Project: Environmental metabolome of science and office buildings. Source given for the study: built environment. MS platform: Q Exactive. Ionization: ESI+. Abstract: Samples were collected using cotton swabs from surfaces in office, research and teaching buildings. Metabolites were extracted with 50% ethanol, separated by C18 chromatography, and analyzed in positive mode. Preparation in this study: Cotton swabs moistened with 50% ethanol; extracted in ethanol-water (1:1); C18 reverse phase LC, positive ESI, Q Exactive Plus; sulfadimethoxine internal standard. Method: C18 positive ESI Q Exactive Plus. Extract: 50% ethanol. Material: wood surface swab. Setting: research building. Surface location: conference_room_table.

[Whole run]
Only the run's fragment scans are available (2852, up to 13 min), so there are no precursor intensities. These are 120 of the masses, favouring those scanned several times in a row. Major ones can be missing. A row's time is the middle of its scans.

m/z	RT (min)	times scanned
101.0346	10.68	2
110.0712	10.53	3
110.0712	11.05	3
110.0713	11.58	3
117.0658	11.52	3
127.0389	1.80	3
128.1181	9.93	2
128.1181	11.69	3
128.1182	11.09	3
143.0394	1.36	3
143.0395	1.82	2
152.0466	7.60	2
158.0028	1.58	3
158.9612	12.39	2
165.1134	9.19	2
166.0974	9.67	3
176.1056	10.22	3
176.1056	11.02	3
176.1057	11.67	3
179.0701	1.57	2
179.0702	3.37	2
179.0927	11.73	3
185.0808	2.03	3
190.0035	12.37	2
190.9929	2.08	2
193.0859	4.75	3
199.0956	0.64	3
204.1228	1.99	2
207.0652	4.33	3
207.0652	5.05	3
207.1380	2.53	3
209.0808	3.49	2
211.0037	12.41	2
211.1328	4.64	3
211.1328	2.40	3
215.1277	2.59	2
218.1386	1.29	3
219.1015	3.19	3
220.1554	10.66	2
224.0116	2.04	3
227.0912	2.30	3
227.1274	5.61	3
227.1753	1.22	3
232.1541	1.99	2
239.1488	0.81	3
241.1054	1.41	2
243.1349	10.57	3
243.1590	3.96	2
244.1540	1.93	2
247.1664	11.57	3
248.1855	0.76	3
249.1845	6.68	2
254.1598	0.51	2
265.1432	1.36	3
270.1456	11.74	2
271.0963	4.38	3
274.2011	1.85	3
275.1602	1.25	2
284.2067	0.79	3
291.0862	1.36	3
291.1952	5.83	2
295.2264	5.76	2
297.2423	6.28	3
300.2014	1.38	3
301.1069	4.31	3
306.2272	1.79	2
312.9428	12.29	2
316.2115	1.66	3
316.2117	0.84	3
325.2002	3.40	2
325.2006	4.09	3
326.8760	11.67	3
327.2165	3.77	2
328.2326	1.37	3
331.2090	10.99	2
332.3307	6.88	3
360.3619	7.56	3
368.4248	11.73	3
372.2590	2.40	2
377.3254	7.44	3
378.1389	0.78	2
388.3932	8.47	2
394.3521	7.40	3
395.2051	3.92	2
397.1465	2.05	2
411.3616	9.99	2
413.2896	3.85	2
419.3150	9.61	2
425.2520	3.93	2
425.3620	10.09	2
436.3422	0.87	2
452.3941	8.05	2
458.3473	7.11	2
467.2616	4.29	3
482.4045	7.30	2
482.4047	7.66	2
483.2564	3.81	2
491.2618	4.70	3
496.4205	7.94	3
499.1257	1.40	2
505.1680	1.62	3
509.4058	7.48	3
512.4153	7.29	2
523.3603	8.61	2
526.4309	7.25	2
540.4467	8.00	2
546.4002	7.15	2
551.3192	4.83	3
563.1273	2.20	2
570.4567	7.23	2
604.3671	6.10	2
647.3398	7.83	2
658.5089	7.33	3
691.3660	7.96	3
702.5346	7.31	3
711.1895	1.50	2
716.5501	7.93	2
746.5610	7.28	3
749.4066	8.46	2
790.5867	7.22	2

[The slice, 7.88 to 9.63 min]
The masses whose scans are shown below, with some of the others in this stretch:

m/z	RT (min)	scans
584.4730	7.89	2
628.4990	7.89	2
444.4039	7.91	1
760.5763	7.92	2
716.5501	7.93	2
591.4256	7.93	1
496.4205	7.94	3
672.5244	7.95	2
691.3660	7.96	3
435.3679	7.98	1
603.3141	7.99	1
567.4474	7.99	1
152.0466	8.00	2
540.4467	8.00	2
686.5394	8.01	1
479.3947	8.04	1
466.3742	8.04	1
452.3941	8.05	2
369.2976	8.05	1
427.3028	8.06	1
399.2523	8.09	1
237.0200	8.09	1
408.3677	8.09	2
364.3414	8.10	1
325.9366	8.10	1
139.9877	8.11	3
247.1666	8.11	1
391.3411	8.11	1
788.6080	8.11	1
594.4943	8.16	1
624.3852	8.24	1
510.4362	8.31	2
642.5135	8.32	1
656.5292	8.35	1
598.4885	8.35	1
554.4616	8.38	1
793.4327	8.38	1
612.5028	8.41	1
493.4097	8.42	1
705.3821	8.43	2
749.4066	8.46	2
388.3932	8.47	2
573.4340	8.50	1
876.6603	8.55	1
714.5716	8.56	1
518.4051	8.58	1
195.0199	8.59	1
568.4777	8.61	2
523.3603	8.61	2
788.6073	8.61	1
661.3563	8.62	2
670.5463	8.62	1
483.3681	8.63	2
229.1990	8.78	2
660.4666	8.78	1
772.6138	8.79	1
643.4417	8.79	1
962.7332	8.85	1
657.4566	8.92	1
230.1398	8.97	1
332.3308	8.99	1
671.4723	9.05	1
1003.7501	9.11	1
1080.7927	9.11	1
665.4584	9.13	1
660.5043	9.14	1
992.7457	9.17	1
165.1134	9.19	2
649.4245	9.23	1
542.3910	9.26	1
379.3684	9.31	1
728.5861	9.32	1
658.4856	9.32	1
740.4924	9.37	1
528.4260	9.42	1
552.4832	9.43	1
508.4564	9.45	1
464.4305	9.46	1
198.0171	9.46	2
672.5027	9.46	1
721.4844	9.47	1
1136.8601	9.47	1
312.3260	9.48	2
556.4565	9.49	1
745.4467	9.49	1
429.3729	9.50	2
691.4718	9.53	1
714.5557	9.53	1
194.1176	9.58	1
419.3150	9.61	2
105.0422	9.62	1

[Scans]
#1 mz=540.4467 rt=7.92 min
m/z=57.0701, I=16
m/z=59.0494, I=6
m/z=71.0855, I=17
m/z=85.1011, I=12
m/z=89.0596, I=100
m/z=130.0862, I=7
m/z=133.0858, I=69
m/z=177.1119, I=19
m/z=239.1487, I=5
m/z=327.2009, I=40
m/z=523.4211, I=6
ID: [M+NH4]+ of C28H58O8; a weak lead is CCCCCCCCCCCCCCOCCOCCOCCOCCOCCOCCOCCO or something close to it. (p = 0.58).
Assigned peaks: 523.4211 C28H59O8+ (loss of NH3); 327.2009 C14H31O8+; 239.1487 C10H23O6+; 85.1011 C6H13+; 71.0855 C5H11+; 59.0494 C3H7O+; 57.0701 C4H9+

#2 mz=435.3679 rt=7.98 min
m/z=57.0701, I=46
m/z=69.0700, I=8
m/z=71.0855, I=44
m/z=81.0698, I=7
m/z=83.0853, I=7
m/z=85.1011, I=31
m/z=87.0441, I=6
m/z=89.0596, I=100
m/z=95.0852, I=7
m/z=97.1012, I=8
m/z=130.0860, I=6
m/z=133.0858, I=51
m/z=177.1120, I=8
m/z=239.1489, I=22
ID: [M+H]+ of C24H50O6; a weak lead is CCCCCCCCCCCCCCOCCOCCOCCOCCOCCO or something close to it. (p = 0.53).
Assigned peaks: 239.1489 C10H23O6+; 97.1012 C7H13+; 95.0852 C7H11+; 87.0441 C4H7O2+; 85.1011 C6H13+; 83.0853 C6H11+; 81.0698 C6H9+; 71.0855 C5H11+; 69.0700 C5H9+; 57.0701 C4H9+

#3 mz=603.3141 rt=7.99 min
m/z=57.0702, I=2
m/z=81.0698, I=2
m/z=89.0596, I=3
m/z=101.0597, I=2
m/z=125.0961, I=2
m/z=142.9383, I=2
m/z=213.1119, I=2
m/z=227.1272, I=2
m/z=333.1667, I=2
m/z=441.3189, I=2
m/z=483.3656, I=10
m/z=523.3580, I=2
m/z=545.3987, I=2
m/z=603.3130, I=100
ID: Losses from the precursor: SO3 to 523.3580. Fragments with one fitting formula: 125.0961 C8H13O+, 101.0597 C5H9O2+, 89.0596 C4H9O2+, 81.0698 C6H9+, 57.0702 C4H9+. Possible markers: 89.0596 (polyethylene glycol unit).

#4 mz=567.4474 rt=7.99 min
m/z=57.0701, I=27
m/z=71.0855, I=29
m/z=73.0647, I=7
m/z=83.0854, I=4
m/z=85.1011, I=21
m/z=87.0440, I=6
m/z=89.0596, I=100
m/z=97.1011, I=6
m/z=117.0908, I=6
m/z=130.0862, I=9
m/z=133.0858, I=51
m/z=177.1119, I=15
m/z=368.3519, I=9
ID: [M+H]+ of C30H62O9; a weak lead is CCCCCCCCCCCCCCOCCOCCOCCOCCOCCOCCOCCOCCO or something close to it. (p = 0.51). Class: Organooxygen compounds.
Assigned peaks: 177.1119 C8H17O4+; 133.0858 C6H13O3+; 117.0908 C6H13O2+; 97.1011 C7H13+; 89.0596 C4H9O2+; 87.0440 C4H7O2+; 85.1011 C6H13+; 83.0854 C6H11+; 73.0647 C4H9O+; 71.0855 C5H11+; 57.0701 C4H9+

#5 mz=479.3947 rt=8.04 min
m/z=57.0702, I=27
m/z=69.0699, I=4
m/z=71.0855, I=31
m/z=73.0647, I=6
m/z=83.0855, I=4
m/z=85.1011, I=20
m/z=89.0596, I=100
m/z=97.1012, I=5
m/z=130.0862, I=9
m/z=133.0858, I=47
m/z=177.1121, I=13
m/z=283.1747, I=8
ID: [M+H]+ of C26H54O7; a weak lead is 3,6,9,12,15,18-Hexaoxadotriacontan-1-ol, CCCCCCCCCCCCCCOCCOCCOCCOCCOCCOCCO or something close to it. (p = 0.66).
Assigned peaks: 283.1747 C12H27O7+; 97.1012 C7H13+; 85.1011 C6H13+; 83.0855 C6H11+; 73.0647 C4H9O+; 71.0855 C5H11+; 69.0699 C5H9+; 57.0702 C4H9+

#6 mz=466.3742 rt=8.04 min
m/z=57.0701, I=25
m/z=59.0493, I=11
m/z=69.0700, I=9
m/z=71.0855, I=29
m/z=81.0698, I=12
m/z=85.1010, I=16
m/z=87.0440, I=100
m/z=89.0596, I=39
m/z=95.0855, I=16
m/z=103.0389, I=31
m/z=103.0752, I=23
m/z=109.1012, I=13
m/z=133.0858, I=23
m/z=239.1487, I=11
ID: Ion formula probably C24H52NO7+. (p = 0.64).
Assigned peaks: 239.1487 C10H23O6+; 109.1012 C8H13+; 103.0752 C5H11O2+; 103.0389 C4H7O3+; 95.0855 C7H11+; 87.0440 C4H7O2+; 85.1010 C6H13+; 81.0698 C6H9+; 71.0855 C5H11+; 69.0700 C5H9+; 59.0493 C3H7O+; 57.0701 C4H9+
Ranked candidates for C24H48O7 [M+NH4]+: CCCCCCCCCCCCCCOCCOCCOCCOCCOCC(=O)O (0.26); CCCCCCCCCCCCOCCOCCOCCOCCOCCOC(C)=O (0.05); other (0.69)

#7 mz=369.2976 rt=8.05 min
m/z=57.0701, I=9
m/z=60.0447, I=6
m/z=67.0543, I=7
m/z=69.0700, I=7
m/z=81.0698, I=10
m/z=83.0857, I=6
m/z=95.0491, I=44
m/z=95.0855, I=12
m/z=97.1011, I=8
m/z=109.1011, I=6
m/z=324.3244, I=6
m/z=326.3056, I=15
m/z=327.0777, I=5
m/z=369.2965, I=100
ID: Likely formula C20H42O4 ([M+Na]+, ion C20H42NaO4+). Another ion of the same compound would help confirm this. (p = 0.83).
Assigned peaks: 369.2965 precursor; 109.1011 C8H13+; 97.1011 C7H13+; 95.0855 C7H11+; 95.0491 C6H7O+; 83.0857 C6H11+; 81.0698 C6H9+; 69.0700 C5H9+; 67.0543 C5H7+; 57.0701 C4H9+

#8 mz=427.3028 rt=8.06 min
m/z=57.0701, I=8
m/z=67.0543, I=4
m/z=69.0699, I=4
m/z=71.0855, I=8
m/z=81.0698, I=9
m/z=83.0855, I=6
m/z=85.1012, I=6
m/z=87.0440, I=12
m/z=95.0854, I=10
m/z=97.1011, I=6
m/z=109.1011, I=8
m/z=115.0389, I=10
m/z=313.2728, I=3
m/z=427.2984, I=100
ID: Tentative formulas, best first: C22H44NaO6+, score 0.10. Fragments with one fitting formula: 115.0389 C5H7O3+, 109.1011 C8H13+, 97.1011 C7H13+, 95.0854 C7H11+, 87.0440 C4H7O2+, 85.1012 C6H13+, 83.0855 C6H11+, 81.0698 C6H9+, 71.0855 C5H11+, 69.0699 C5H9+, 67.0543 C5H7+, 57.0701 C4H9+.

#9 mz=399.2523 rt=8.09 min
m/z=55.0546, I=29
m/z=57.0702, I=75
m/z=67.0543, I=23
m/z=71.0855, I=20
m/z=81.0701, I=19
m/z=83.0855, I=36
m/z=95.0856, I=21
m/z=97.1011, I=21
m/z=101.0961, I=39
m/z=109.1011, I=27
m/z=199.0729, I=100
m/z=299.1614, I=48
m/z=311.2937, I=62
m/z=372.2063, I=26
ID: [M+H]+ of C18H39O7P; a weak lead is Tri(butoxyethyl)phosphate, CCCCOCCOP(=O)(OCCOCCCC)OCCOCCCC or something close to it. (p = 0.54).
Assigned peaks: 299.1614 C12H28O6P+; 199.0729 C6H16O5P+; 109.1011 C8H13+; 101.0961 C6H13O+; 97.1011 C7H13+; 95.0856 C7H11+; 83.0855 C6H11+; 81.0701 C6H9+; 71.0855 C5H11+; 67.0543 C5H7+; 57.0702 C4H9+; 55.0546 C4H7+
Ranked candidates for C18H39O7P [M+H]+: Tri(butoxyethyl)phosphate, CCCCOCCOP(=O)(OCCOCCCC)OCCOCCCC (0.42); other (0.58)

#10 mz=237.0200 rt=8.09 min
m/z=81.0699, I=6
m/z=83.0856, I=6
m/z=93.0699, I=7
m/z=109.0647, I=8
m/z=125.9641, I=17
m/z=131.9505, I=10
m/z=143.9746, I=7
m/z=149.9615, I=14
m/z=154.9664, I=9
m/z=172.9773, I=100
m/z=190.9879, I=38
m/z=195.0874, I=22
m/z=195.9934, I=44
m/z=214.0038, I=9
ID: Reads as inorganic or metal-containing ion. (p = 0.80)

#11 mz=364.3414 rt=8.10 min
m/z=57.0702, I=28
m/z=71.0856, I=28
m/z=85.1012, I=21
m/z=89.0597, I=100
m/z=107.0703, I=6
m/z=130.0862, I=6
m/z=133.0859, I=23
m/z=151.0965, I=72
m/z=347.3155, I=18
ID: Elutes with scan 7, and together they fit one molecule, C20H42O4, as [M+Na]+ there and [M+NH4]+ here. [M+NH4]+ of C20H42O4; a weak lead is 2-[2-(2-tetradecoxyethoxy)ethoxy]ethanol, CCCCCCCCCCCCCCOCCOCCOCCO or something close to it. (p = 0.69).
Assigned peaks: 347.3155 C20H43O4+ (loss of NH3); 151.0965 C6H15O4+; 107.0703 C4H11O3+; 85.1012 C6H13+; 71.0856 C5H11+; 57.0702 C4H9+

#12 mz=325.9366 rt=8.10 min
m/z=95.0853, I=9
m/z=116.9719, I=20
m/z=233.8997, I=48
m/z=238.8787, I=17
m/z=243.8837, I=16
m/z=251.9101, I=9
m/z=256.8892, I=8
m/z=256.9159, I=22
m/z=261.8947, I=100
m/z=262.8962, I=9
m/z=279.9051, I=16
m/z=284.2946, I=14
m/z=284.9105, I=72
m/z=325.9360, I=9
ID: Reads as inorganic or metal-containing ion. (p = 0.80)

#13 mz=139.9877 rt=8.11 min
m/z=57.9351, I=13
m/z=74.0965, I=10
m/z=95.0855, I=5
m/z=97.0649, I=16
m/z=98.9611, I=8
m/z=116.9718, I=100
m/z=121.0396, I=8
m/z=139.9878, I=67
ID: Reads as inorganic or metal-containing ion. This scan alone may not settle the call. (p = 0.78)

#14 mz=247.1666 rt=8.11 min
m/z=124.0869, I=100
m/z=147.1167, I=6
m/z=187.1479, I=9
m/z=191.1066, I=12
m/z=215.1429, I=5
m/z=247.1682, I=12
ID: Ion formula probably C12H19N6+. Another ion of the same compound would help confirm this. (p = 0.60).
Assigned peaks: 247.1682 precursor; 124.0869 C6H10N3+

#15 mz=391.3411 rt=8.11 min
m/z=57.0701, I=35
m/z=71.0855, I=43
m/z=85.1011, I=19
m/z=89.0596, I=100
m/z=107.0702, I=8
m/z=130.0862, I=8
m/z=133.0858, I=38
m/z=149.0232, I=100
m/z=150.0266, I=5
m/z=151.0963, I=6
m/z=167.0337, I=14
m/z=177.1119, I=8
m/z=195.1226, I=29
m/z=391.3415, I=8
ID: [M+H]+ of C22H46O5; a weak lead is 2-[2-[2-(2-tetradecoxyethoxy)ethoxy]ethoxy]ethanol, CCCCCCCCCCCCCCOCCOCCOCCOCCO or something close to it. (p = 0.64).
Assigned peaks: 391.3415 precursor; 195.1226 C8H19O5+; 151.0963 C6H15O4+; 107.0702 C4H11O3+; 85.1011 C6H13+; 71.0855 C5H11+; 57.0701 C4H9+

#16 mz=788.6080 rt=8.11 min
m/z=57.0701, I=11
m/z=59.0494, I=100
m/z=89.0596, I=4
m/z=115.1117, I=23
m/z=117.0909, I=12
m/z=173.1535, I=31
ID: Likely formula C40H82O13 ([M+NH4]+, ion C40H86NO13+). (p = 0.88).
Assigned peaks: 173.1535 C10H21O2+; 117.0909 C6H13O2+; 115.1117 C7H15O+; 89.0596 C4H9O2+; 59.0494 C3H7O+; 57.0701 C4H9+
Ranked candidates for C40H82O13 [M+NH4]+: CCCCOCC(C)OCC(C)OCC(C)OCC(C)OCC(C)OCC(C)OCC(C)OCC(C)OCC(C)OCC(C)OCC(C)OCC(C)O (0.40); CCCCOC(C)COC(C)COC(C)COC(C)COC(C)COC(C)COC(C)COC(C)COC(C)COC(C)COC(C)COC(C)CO (0.26); other (0.34)

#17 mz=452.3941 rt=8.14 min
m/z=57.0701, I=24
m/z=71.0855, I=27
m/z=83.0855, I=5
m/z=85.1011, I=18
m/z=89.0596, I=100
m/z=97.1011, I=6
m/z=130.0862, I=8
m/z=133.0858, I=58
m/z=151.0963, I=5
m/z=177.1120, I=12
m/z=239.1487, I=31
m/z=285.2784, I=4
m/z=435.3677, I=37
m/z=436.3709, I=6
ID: Comes out with scan 2, and the two masses fit one molecule, C24H50O6, as [M+H]+ there and [M+NH4]+ here. [M+NH4]+ of C24H50O6; a weak lead is CCCCCCCCCCCCCCOCCOCCOCCOCCOCCO or something close to it. (p = 0.55).
Assigned peaks: 435.3677 C24H51O6+ (loss of NH3); 239.1487 C10H23O6+; 151.0963 C6H15O4+; 97.1011 C7H13+; 85.1011 C6H13+; 83.0855 C6H11+; 71.0855 C5H11+; 57.0701 C4H9+

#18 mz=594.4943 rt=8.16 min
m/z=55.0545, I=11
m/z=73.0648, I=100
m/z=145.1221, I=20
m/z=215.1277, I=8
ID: Ion formula probably C32H68NO8+. (p = 0.52).
Assigned peaks: 215.1277 C11H19O4+; 145.1221 C8H17O2+; 73.0648 C4H9O+; 55.0545 C4H7+
Ranked candidates for C32H64O8 [M+NH4]+: 1,6,11,16,21,26,31,36-octaoxacyclotetracontane, C1CCOCCCCOCCCCOCCCCOCCCCOCCCCOCCCCOCCCCOC1 (0.32); other (0.68)

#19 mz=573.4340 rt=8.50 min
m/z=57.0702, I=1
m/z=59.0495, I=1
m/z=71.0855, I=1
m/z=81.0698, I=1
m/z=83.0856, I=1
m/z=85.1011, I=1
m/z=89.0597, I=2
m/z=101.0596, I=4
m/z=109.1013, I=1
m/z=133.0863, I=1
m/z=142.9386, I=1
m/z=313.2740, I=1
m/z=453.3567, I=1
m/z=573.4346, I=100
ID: Likely formula C30H62O8 ([M+Na]+, ion C30H62NaO8+). Another ion of the same compound would help confirm this. (p = 0.92).
Assigned peaks: 573.4346 precursor; 453.3567 C27H49O5+; 313.2740 C19H37O3+; 109.1013 C8H13+; 101.0596 C5H9O2+; 85.1011 C6H13+; 83.0856 C6H11+; 81.0698 C6H9+; 71.0855 C5H11+; 59.0495 C3H7O+; 57.0702 C4H9+

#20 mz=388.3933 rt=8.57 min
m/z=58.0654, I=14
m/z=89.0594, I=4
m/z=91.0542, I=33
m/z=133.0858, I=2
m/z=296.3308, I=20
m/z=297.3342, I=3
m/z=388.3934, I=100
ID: [M]+ of C27H50N: N-Benzyldimethylstearyl ammonium, CCCCCCCCCCCCCCCCCC[N+](C)(C)Cc1ccccc1, or an isomer much like it. (p = 0.95). Class: Benzene and substituted derivatives.
Assigned peaks: 388.3934 precursor; 296.3308 C20H42N+ (loss of C7H8); 91.0542 C7H7+; 58.0654 C3H8N+

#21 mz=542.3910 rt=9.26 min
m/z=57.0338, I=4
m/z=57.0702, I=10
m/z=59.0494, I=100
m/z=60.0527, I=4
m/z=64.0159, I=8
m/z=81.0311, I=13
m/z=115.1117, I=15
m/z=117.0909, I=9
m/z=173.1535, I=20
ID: Fragments with one fitting formula: 173.1535 C10H21O2+, 117.0909 C6H13O2+, 115.1117 C7H15O+, 59.0494 C3H7O+, 57.0702 C4H9+.

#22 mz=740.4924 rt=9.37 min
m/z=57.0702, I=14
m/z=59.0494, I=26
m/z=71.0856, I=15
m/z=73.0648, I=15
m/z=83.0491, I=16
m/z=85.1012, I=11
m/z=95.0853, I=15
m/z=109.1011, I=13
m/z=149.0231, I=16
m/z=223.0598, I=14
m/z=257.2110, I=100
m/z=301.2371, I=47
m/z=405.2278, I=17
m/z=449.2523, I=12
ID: Tentative formulas, best first: C40H70NO11+, score 0.43. Fragments with one fitting formula: 109.1011 C8H13+, 95.0853 C7H11+, 85.1012 C6H13+, 83.0491 C5H7O+, 73.0648 C4H9O+, 71.0856 C5H11+, 59.0494 C3H7O+, 57.0702 C4H9+.

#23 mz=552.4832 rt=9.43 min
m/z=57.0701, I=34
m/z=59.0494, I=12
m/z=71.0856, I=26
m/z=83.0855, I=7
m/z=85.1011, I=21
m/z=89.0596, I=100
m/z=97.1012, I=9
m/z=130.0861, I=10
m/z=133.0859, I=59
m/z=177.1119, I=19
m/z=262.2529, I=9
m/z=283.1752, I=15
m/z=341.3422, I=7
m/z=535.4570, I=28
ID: [M+NH4]+ of C30H62O7; a weak lead is CCCCCCCCCCCCCCCCCCOCCOCCOCCOCCOCCOCCO or something close to it. (p = 0.66).
Assigned peaks: 535.4570 C30H63O7+ (loss of NH3); 283.1752 C12H27O7+; 262.2529 C18H32N+; 97.1012 C7H13+; 85.1011 C6H13+; 83.0855 C6H11+; 71.0856 C5H11+; 59.0494 C3H7O+; 57.0701 C4H9+

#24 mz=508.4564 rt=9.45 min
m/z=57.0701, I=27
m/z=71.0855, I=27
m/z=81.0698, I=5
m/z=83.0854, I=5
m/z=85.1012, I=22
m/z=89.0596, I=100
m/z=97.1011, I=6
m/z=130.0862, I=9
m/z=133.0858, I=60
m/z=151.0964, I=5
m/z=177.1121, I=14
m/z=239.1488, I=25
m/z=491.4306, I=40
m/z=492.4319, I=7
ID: [M+NH4]+ of C28H58O6; a weak lead is 2-[2-[2-[2-(2-octadecoxyethoxy)ethoxy]ethoxy]ethoxy]ethanol, CCCCCCCCCCCCCCCCCCOCCOCCOCCOCCOCCO or something close to it. (p = 0.57).
Assigned peaks: 491.4306 C28H59O6+ (loss of NH3); 239.1488 C10H23O6+; 151.0964 C6H15O4+; 97.1011 C7H13+; 85.1012 C6H13+; 83.0854 C6H11+; 81.0698 C6H9+; 71.0855 C5H11+; 57.0701 C4H9+

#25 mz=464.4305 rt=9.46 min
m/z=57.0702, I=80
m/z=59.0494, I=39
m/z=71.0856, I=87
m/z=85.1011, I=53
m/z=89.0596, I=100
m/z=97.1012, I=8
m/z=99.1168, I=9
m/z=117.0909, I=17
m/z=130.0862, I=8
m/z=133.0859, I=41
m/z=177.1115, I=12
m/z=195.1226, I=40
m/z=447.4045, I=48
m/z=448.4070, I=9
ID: [M+NH4]+ of C26H54O5; a weak lead is 2-[2-[2-(2-octadecoxyethoxy)ethoxy]ethoxy]ethanol, CCCCCCCCCCCCCCCCCCOCCOCCOCCOCCO or something close to it. (p = 0.52).
Assigned peaks: 447.4045 C26H55O5+ (loss of NH3); 195.1226 C8H19O5+; 117.0909 C6H13O2+; 99.1168 C7H15+; 97.1012 C7H13+; 85.1011 C6H13+; 71.0856 C5H11+; 59.0494 C3H7O+; 57.0702 C4H9+
Ranked candidates for C26H54O5 [M+NH4]+: 2-[2-[2-(2-octadecoxyethoxy)ethoxy]ethoxy]ethanol, CCCCCCCCCCCCCCCCCCOCCOCCOCCOCCO (0.42); other (0.58)

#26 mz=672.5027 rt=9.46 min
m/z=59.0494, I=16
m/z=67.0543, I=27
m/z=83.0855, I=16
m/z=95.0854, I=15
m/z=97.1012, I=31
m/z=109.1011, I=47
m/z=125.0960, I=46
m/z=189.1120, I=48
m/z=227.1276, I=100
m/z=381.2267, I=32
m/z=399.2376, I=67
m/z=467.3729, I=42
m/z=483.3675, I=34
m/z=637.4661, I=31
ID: Ion formula probably C37H70NO9+.
Assigned peaks: 637.4661 C37H65O8+ (loss of H2O + NH3); 483.3675 C28H51O6+; 467.3729 C28H51O5+; 399.2376 C21H35O7+; 227.1276 C12H19O4+; 189.1120 C9H17O4+; 125.0960 C8H13O+; 109.1011 C8H13+; 97.1012 C7H13+; 95.0854 C7H11+; 83.0855 C6H11+; 67.0543 C5H7+; 59.0494 C3H7O+

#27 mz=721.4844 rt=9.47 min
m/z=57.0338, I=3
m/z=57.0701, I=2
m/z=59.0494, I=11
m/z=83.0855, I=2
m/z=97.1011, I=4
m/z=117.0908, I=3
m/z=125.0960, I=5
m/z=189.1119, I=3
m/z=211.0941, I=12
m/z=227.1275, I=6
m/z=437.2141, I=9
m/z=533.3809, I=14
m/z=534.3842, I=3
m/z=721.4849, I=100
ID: Ion formula probably C39H70NaO10+.
Assigned peaks: 721.4849 precursor; 533.3809 C30H54NaO6+; 437.2141 C21H34NaO8+; 227.1275 C12H19O4+; 211.0941 C9H16NaO4+; 189.1119 C9H17O4+; 125.0960 C8H13O+; 117.0908 C6H13O2+; 97.1011 C7H13+; 83.0855 C6H11+; 59.0494 C3H7O+; 57.0701 C4H9+; 57.0338 C3H5O+

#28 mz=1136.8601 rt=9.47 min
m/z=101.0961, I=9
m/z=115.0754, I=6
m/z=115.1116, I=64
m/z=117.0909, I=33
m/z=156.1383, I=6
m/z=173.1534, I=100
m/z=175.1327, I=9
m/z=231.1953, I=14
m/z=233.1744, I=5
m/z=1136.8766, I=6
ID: Fragments with one fitting formula: 173.1534 C10H21O2+, 156.1383 C9H18NO+, 117.0909 C6H13O2+, 115.1116 C7H15O+, 115.0754 C6H11O2+, 101.0961 C6H13O+.

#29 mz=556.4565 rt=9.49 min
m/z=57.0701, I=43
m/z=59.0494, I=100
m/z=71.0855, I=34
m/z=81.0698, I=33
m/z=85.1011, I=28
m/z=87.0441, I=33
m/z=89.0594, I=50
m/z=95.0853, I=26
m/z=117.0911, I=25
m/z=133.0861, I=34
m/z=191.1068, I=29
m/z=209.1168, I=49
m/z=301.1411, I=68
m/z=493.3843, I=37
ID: Likely formula C32H58O6 ([M+NH4]+, ion C32H62NO6+). (p = 0.88).
Assigned peaks: 209.1168 C12H17O3+; 191.1068 C12H15O2+; 117.0911 C6H13O2+; 95.0853 C7H11+; 87.0441 C4H7O2+; 85.1011 C6H13+; 81.0698 C6H9+; 71.0855 C5H11+; 59.0494 C3H7O+; 57.0701 C4H9+

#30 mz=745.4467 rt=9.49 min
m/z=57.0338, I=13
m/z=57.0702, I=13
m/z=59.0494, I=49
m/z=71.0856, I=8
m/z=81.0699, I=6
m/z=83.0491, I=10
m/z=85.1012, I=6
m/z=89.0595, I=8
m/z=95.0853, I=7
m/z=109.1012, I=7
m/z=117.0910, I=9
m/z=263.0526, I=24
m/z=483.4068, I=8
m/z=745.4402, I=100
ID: Fragments with one fitting formula: 117.0910 C6H13O2+, 109.1012 C8H13+, 95.0853 C7H11+, 89.0595 C4H9O2+, 85.1012 C6H13+, 83.0491 C5H7O+, 81.0699 C6H9+, 71.0856 C5H11+, 59.0494 C3H7O+, 57.0702 C4H9+, 57.0338 C3H5O+. Possible markers: 89.0595 (polyethylene glycol unit).

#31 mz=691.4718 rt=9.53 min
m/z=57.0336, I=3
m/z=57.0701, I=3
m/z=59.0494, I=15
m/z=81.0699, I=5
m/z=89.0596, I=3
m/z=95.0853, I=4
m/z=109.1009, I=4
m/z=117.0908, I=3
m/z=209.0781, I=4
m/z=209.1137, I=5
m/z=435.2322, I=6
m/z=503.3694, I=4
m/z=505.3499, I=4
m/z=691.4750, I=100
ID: Ion formula probably C38H68NaO9+.
Assigned peaks: 691.4750 precursor; 505.3499 C28H50NaO6+; 503.3694 C29H52NaO5+; 209.1137 C10H18NaO3+; 209.0781 C9H14NaO4+; 117.0908 C6H13O2+; 109.1009 C8H13+; 95.0853 C7H11+; 81.0699 C6H9+; 59.0494 C3H7O+; 57.0701 C4H9+; 57.0336 C3H5O+

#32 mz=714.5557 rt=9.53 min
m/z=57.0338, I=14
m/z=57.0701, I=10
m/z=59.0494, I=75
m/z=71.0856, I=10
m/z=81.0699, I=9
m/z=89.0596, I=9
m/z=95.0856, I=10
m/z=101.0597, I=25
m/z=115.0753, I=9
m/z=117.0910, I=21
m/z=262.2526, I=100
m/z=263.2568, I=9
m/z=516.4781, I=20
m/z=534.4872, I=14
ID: Fragments with one fitting formula: 117.0910 C6H13O2+, 115.0753 C6H11O2+, 101.0597 C5H9O2+, 95.0856 C7H11+, 89.0596 C4H9O2+, 81.0699 C6H9+, 71.0856 C5H11+, 59.0494 C3H7O+, 57.0701 C4H9+, 57.0338 C3H5O+.

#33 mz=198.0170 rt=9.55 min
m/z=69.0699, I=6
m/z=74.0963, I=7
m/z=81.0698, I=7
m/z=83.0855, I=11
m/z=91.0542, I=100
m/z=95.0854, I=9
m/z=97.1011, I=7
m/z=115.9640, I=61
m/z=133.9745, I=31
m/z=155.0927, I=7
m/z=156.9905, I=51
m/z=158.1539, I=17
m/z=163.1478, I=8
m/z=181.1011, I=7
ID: No annotation.

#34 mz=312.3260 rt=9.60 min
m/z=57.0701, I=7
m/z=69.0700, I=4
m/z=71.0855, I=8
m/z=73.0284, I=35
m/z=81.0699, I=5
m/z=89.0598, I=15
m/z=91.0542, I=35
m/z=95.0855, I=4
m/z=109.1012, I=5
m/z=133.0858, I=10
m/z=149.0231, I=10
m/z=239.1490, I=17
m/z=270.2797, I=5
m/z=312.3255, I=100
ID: Composition C20H42NO+; not identified further. May be an in-source fragment.

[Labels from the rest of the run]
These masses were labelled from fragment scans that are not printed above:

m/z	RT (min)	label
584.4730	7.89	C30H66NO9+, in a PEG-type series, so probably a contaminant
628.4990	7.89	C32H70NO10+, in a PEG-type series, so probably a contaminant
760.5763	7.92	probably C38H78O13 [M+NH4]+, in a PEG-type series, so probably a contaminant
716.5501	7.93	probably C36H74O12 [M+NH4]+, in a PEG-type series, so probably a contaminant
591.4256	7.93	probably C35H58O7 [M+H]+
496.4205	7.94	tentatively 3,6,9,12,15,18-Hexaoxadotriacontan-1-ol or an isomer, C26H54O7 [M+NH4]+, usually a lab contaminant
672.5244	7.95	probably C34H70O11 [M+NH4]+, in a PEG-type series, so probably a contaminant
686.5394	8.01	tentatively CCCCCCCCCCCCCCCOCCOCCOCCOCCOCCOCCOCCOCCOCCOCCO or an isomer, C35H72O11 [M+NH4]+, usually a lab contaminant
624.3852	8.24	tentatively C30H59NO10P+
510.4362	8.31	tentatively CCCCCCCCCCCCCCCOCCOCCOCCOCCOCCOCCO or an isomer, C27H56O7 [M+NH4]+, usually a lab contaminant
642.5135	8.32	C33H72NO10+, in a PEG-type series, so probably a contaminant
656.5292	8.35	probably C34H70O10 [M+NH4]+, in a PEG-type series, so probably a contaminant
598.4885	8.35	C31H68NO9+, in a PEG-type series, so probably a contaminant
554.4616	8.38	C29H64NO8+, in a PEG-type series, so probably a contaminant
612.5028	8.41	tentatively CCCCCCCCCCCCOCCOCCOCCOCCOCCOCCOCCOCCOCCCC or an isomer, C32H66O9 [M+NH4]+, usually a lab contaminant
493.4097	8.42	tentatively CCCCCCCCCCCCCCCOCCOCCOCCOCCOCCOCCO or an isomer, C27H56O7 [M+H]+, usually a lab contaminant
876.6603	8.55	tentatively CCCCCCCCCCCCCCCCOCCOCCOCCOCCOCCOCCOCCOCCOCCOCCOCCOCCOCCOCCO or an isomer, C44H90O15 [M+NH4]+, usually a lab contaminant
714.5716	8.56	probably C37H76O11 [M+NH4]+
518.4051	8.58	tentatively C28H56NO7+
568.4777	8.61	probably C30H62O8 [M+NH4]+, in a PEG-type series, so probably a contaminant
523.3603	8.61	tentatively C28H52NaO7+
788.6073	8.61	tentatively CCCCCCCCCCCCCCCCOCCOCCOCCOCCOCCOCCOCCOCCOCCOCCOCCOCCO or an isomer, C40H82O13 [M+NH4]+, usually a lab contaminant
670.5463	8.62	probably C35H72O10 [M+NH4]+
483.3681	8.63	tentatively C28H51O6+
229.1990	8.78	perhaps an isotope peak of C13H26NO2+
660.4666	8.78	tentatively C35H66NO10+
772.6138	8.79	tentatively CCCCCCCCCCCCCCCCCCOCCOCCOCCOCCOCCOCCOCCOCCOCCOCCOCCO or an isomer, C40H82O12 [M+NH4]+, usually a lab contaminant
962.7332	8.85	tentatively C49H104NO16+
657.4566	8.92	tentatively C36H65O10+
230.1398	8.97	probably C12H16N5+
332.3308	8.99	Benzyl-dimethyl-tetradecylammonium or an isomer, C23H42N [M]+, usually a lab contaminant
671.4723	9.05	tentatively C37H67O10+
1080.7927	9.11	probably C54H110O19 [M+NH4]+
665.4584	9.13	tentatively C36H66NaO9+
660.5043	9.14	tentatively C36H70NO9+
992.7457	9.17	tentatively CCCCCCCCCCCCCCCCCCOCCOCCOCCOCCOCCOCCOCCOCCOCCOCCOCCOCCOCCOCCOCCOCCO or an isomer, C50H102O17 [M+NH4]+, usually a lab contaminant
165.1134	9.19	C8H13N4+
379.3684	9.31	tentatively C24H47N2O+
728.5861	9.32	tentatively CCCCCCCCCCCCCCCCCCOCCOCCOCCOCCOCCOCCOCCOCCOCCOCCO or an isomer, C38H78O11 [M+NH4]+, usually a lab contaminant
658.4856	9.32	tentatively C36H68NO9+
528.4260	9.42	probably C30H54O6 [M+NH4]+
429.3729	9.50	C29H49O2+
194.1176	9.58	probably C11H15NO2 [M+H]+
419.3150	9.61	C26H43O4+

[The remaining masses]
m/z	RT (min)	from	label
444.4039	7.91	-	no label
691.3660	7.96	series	likely a PEG-type polymer or detergent, in a series 44.026 Da apart in neutral mass
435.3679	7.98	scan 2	tentatively CCCCCCCCCCCCCCOCCOCCOCCOCCOCCO or an isomer, C24H50O6 [M+H]+, usually a lab contaminant
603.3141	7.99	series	likely a PEG-type polymer or detergent, in a series 44.026 Da apart in neutral mass
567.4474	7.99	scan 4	tentatively CCCCCCCCCCCCCCOCCOCCOCCOCCOCCOCCOCCOCCO or an isomer, C30H62O9 [M+H]+, usually a lab contaminant
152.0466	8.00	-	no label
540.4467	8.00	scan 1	tentatively CCCCCCCCCCCCCCOCCOCCOCCOCCOCCOCCOCCO or an isomer, C28H58O8 [M+NH4]+, usually a lab contaminant
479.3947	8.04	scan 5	tentatively 3,6,9,12,15,18-Hexaoxadotriacontan-1-ol or an isomer, C26H54O7 [M+H]+, usually a lab contaminant
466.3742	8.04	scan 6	tentatively C24H52NO7+
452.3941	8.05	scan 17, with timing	probably [M+NH4]+ of the molecule that gives 435.3679 (tentatively CCCCCCCCCCCCCCOCCOCCOCCOCCOCCO or an isomer), usually a lab contaminant
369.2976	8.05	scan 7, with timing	probably [M+Na]+ of the molecule that gives 364.3414 (tentatively 2-[2-(2-tetradecoxyethoxy)ethoxy]ethanol or an isomer), usually a lab contaminant
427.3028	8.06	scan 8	no label
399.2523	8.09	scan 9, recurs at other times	tentatively Tri(butoxyethyl)phosphate or an isomer, C18H39O7P [M+H]+, usually a lab contaminant (perhaps background, or a peak's tail)
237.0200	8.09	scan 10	probably an inorganic or metal-containing ion
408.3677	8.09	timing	probably [M+NH4]+ of the molecule that gives 391.3411 (C22H46O5), usually a lab contaminant
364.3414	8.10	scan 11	tentatively 2-[2-(2-tetradecoxyethoxy)ethoxy]ethanol or an isomer, C20H42O4 [M+NH4]+, usually a lab contaminant
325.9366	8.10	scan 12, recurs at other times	probably an inorganic or metal-containing ion (perhaps background, or a peak's tail)
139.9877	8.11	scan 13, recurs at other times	probably an inorganic or metal-containing ion (perhaps background, or a peak's tail)
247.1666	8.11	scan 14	tentatively C12H19N6+
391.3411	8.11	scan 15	tentatively 2-[2-[2-(2-tetradecoxyethoxy)ethoxy]ethoxy]ethanol or an isomer, C22H46O5 [M+H]+, usually a lab contaminant
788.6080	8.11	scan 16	probably C40H82O13 [M+NH4]+, in a PEG-type series, so probably a contaminant
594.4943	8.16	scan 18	tentatively C32H68NO8+
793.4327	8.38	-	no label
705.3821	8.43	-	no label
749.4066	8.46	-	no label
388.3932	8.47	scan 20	N-Benzyldimethylstearyl ammonium or an isomer, C27H50N [M]+, usually a lab contaminant
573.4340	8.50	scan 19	probably C30H62O8 [M+Na]+
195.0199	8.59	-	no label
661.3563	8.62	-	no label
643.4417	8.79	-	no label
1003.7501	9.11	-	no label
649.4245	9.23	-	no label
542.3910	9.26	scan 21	no label
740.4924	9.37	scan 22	no label
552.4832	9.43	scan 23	tentatively CCCCCCCCCCCCCCCCCCOCCOCCOCCOCCOCCOCCO or an isomer, C30H62O7 [M+NH4]+, usually a lab contaminant
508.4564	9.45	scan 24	tentatively 2-[2-[2-[2-(2-octadecoxyethoxy)ethoxy]ethoxy]ethoxy]ethanol or an isomer, C28H58O6 [M+NH4]+, usually a lab contaminant
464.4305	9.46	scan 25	tentatively 2-[2-[2-(2-octadecoxyethoxy)ethoxy]ethoxy]ethanol or an isomer, C26H54O5 [M+NH4]+, usually a lab contaminant
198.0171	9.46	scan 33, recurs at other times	no label (perhaps background, or a peak's tail)
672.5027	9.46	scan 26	tentatively C37H70NO9+
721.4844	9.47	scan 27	tentatively C39H70NaO10+
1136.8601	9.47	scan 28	no label
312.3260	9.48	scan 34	probably C20H42NO+
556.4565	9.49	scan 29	probably C32H58O6 [M+NH4]+
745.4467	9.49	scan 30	no label
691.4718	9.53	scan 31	tentatively C38H68NaO9+
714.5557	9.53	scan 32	no label
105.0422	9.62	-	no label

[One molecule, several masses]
- At 7.98 min, 2 masses probably come from one molecule, tentatively CCCCCCCCCCCCCCOCCOCCOCCOCCOCCO or an isomer (C24H50O6), usually a lab contaminant: 435.3679 [M+H]+ and 452.3941 [M+NH4]+.
- At 8.10 min, 2 masses probably come from one molecule, tentatively 2-[2-(2-tetradecoxyethoxy)ethoxy]ethanol or an isomer (C20H42O4), usually a lab contaminant: 364.3414 [M+NH4]+ and 369.2976 [M+Na]+.
- At 8.11 min, 2 masses probably come from one molecule, tentatively 2-[2-[2-(2-tetradecoxyethoxy)ethoxy]ethoxy]ethanol or an isomer (C22H46O5), usually a lab contaminant: 391.3411 [M+H]+ and 408.3677 [M+NH4]+.